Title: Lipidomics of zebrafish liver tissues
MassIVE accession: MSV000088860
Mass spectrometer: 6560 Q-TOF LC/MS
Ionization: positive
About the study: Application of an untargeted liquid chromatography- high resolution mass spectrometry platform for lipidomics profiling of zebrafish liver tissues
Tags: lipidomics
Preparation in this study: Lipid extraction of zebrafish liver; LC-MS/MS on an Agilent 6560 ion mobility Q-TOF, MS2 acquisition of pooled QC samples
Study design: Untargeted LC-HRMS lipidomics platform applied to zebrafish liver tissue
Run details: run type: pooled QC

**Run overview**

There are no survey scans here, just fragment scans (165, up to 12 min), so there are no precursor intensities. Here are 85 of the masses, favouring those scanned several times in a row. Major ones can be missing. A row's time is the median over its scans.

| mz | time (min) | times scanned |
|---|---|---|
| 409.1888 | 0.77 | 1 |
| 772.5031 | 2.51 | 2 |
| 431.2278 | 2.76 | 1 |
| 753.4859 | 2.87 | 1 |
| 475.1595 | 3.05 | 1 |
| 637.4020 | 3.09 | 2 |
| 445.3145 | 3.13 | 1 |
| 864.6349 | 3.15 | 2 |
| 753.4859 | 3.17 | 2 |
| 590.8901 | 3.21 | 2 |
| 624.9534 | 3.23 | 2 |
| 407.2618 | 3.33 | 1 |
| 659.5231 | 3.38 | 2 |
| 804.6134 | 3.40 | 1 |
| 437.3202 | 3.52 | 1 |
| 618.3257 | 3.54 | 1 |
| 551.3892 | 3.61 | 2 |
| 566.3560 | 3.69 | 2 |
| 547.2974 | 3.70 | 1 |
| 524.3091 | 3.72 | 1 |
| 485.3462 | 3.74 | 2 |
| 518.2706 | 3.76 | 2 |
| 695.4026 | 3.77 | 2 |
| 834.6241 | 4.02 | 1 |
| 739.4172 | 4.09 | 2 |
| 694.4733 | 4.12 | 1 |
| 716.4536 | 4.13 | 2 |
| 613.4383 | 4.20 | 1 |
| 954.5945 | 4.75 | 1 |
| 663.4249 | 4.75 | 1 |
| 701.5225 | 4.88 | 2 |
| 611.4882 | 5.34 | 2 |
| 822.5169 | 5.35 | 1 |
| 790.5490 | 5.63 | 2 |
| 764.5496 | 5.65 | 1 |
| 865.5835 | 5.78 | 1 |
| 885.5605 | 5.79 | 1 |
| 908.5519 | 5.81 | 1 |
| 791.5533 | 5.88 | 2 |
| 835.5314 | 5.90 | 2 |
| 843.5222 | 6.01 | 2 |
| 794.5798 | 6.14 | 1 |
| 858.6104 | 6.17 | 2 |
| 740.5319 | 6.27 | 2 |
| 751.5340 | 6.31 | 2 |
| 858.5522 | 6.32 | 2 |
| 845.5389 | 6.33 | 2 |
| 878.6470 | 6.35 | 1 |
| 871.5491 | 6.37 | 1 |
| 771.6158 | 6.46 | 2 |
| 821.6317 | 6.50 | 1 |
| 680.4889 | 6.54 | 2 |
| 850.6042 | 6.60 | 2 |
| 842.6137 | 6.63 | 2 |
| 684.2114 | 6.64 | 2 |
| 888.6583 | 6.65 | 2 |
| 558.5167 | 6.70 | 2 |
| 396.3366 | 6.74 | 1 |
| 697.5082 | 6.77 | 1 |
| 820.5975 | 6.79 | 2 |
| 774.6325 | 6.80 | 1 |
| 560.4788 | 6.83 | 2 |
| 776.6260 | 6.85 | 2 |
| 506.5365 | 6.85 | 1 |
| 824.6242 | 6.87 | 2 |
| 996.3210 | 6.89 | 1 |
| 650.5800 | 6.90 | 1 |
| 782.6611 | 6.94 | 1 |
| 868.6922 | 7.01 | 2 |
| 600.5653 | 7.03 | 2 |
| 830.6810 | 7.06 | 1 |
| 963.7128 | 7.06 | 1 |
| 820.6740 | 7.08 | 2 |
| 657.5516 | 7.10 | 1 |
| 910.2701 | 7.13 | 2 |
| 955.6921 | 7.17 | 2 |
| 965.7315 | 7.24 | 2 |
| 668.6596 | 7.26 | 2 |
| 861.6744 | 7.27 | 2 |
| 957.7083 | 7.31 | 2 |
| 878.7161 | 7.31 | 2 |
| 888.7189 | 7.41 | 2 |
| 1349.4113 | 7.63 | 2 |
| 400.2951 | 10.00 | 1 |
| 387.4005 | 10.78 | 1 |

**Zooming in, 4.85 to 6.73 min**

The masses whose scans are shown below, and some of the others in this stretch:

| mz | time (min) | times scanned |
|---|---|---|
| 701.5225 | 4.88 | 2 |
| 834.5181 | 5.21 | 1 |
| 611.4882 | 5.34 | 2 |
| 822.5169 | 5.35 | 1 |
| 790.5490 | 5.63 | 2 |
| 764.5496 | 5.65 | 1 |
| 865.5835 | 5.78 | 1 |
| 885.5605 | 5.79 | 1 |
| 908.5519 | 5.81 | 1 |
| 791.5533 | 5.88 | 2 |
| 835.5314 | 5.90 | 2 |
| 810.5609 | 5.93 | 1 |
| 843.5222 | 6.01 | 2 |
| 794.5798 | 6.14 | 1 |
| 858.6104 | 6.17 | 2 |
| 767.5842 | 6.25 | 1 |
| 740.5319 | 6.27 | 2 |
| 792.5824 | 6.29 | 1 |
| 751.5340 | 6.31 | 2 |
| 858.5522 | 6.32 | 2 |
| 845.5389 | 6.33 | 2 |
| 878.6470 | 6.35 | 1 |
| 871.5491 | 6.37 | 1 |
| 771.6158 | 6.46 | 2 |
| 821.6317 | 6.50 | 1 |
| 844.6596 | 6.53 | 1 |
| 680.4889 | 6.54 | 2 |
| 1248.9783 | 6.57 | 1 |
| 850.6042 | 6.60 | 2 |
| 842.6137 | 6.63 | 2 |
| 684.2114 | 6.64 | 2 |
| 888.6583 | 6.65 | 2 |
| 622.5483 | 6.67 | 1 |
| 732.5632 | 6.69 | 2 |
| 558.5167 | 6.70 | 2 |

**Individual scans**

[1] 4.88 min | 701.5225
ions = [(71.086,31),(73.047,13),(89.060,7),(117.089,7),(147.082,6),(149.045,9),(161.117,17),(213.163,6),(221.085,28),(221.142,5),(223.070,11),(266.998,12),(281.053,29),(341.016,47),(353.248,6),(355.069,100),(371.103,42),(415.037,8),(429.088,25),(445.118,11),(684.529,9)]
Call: Small ions: 89.060 C4H9O2+, 71.086 C5H11+. Formula: undetermined. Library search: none.

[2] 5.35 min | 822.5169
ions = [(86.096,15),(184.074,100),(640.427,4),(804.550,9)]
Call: Lipid: PC 40:12 (C48H72NO8P, [M+H]+).
Peak formulas, by exact mass: 184.074 C5H15NO4P+ | 86.096 C5H12N+

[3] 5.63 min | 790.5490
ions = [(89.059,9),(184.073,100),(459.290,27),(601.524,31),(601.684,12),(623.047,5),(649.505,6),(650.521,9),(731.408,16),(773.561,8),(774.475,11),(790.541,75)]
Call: The ion is best explained as C45H77NO8P+.
Peak formulas, by exact mass: 790.541 C45H77NO8P+ precursor | 184.073 C5H15NO4P+

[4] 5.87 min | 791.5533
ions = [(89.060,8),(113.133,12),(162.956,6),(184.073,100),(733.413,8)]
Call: Small ions: 113.133 C8H17+, 89.060 C4H9O2+. Formula: undetermined. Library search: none.

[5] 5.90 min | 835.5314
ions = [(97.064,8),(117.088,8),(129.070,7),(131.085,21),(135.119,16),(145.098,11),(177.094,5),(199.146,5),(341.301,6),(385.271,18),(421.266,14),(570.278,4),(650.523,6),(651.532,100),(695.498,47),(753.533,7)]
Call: Small ions: 131.085 C10H11+, 129.070 C10H9+. Formula: undetermined. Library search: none.

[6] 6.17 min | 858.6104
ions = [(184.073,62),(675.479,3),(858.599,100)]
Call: Ion C50H85NO8P+, likely [M+H]+ of C50H84NO8P; structure open. Class: Glycerophospholipids.
Peak formulas, by exact mass: 858.599 C50H85NO8P+ precursor | 184.073 C5H15NO4P+

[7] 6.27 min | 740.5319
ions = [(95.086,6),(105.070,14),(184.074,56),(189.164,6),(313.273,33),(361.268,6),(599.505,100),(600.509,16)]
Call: The ion is C41H75NO8P+. Class: Glycerophospholipids.
Peak formulas, by exact mass: 599.505 C39H67O4+ | 313.273 C19H37O3+ | 189.164 C14H21+ | 184.074 C5H15NO4P+ | 105.070 C8H9+ | 95.086 C7H11+

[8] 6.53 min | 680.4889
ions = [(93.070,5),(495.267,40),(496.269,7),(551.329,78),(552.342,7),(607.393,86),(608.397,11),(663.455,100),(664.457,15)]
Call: [M+NH4]+ of C42H63O4P, probably Tris(2,4-di-tert-butylphenyl)phosphate, CC(C)(C)c1ccc(OP(=O)(Oc2ccc(C(C)(C)C)cc2C(C)(C)C)Oc2ccc(C(C)(C)C)cc2C(C)(C)C)c(C(C)(C)C)c1. Class: Organic phosphoric acids and derivatives.
Chance of each structure for C42H63O4P [M+NH4]+: Tris(2,4-di-tert-butylphenyl)phosphate, CC(C)(C)c1ccc(OP(=O)(Oc2ccc(C(C)(C)C)cc2C(C)(C)C)Oc2ccc(C(C)(C)C)cc2C(C)(C)C)c(C(C)(C)C)c1 (78%) | not listed (22%)
Peak formulas, by exact mass: 663.455 C42H64O4P+ (loss of NH3) | 607.393 C38H56O4P+ (loss of C4H11N) | 551.329 C34H48O4P+ | 495.267 C30H40O4P+ | 93.070 C7H9+

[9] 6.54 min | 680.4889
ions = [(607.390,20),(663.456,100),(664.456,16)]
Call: [M+NH4]+ of C42H63O4P, probably Tris(2,4-di-tert-butylphenyl)phosphate, CC(C)(C)c1ccc(OP(=O)(Oc2ccc(C(C)(C)C)cc2C(C)(C)C)Oc2ccc(C(C)(C)C)cc2C(C)(C)C)c(C(C)(C)C)c1. Class: Organic phosphoric acids and derivatives. This scan alone may not settle the call.
Chance of each structure for C42H63O4P [M+NH4]+: Tris(2,4-di-tert-butylphenyl)phosphate, CC(C)(C)c1ccc(OP(=O)(Oc2ccc(C(C)(C)C)cc2C(C)(C)C)Oc2ccc(C(C)(C)C)cc2C(C)(C)C)c(C(C)(C)C)c1 (75%) | not listed (25%)
Peak formulas, by exact mass: 663.456 C42H64O4P+ (loss of NH3) | 607.390 C38H56O4P+ (loss of C4H11N)

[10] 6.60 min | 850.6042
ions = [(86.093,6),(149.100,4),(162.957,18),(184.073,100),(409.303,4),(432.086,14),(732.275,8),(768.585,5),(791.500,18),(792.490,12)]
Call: A weak lead: PC 40:6;O, C48H84NO9P, [M+H]+.
Peak formulas, by exact mass: 768.585 C44H83NO7P+ (loss of C4H2O2) | 184.073 C5H15NO4P+

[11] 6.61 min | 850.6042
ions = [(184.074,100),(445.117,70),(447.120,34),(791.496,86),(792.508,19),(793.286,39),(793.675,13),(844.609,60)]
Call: Ion C48H85NO9P+, likely [M+H]+ of C48H84NO9P; structure open.

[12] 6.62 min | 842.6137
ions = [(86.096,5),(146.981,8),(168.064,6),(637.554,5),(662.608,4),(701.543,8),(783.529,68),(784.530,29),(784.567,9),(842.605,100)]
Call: Neutral losses: C3H9N to 783.529. Small ions: 86.096 C5H12N+. Formula: undetermined. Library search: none.

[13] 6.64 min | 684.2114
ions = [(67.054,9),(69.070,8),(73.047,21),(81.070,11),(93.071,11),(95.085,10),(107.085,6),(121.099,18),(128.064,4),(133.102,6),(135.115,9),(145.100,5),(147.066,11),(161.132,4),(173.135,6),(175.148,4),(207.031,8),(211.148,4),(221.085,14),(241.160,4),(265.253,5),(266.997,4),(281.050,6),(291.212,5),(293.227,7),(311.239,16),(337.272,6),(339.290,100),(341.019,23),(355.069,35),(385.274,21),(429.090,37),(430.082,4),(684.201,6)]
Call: Small ions: 133.102 C10H13+, 107.085 C8H11+, 95.085 C7H11+, 93.071 C7H9+, 81.070 C6H9+, 69.070 C5H9+, 67.054 C5H7+. Formula: undetermined. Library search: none.

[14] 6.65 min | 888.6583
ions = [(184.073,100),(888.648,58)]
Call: Fragments are those of a phosphatidylcholine. Mass fits PC 44:7, C52H90NO8P, as [M+H]+.
Peak formulas, by exact mass: 888.648 C52H91NO8P+ precursor | 184.073 C5H15NO4P+

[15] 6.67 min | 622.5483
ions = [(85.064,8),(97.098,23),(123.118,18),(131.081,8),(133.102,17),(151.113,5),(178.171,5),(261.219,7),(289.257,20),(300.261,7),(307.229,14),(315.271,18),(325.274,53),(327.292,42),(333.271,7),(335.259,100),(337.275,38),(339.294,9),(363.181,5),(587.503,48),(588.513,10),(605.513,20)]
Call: The ion is C38H72NO5+. Class: Glycerolipids.
Peak formulas, by exact mass: 605.513 C38H69O5+ (loss of NH3) | 587.503 C38H67O4+ (loss of H2O + NH3) | 335.259 C21H35O3+ | 327.292 C23H37N+• | 325.274 C20H37O3+ | 307.229 C22H29N+• | 151.113 C10H15O+ | 133.102 C10H13+ | 123.118 C9H15+ | 85.064 C5H9O+

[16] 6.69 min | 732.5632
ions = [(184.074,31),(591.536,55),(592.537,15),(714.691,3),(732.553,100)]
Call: The ion is C40H79NO8P+. Class: Glycerophospholipids.
Peak formulas, by exact mass: 732.553 C40H79NO8P+ precursor | 591.536 C38H71O4+ | 184.074 C5H15NO4P+

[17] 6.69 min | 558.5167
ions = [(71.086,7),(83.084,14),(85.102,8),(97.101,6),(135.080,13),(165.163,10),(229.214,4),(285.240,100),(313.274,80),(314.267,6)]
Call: Ion C33H68NO5+, likely [M+NH4]+ of C33H64O5; structure open. Class: Glycerolipids.
Peak formulas, by exact mass: 314.267 C18H36NO3+ | 313.274 C19H37O3+ | 285.240 C17H33O3+ | 165.163 C12H21+ | 135.080 C9H11O+ | 97.101 C7H13+ | 85.102 C6H13+ | 71.086 C5H11+

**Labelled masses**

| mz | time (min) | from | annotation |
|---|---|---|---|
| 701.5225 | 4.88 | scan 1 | unknown |
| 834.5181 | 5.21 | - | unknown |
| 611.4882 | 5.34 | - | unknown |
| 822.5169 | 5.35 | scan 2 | PC 40:12, C48H72NO8P [M+H]+ |
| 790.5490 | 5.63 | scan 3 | C45H77NO8P+ |
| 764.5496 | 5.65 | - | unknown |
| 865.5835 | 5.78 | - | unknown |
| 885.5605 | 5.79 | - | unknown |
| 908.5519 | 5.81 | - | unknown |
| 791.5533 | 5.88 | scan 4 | unknown |
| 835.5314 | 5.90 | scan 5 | unknown |
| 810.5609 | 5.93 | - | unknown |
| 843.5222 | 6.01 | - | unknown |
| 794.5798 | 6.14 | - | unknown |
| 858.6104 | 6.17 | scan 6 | probably C50H84NO8P [M+H]+ |
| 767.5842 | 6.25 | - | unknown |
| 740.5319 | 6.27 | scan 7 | C41H75NO8P+ |
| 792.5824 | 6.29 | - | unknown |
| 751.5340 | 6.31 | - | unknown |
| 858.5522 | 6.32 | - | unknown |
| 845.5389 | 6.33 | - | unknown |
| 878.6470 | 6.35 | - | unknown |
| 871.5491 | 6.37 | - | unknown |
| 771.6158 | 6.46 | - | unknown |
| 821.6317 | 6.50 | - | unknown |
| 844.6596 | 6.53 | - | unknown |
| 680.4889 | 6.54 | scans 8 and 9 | likely Tris(2,4-di-tert-butylphenyl)phosphate, C42H63O4P [M+NH4]+, usually a lab contaminant |
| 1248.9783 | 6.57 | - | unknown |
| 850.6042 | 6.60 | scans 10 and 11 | tentatively PC 40:6;O, C48H84NO9P [M+H]+ |
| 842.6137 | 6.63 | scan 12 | unknown |
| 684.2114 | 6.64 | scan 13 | unknown |
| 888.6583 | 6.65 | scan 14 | PC 44:7, C52H90NO8P [M+H]+ |
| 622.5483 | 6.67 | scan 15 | C38H72NO5+ |
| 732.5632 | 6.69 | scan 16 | C40H79NO8P+ |
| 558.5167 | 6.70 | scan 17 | probably C33H64O5 [M+NH4]+ |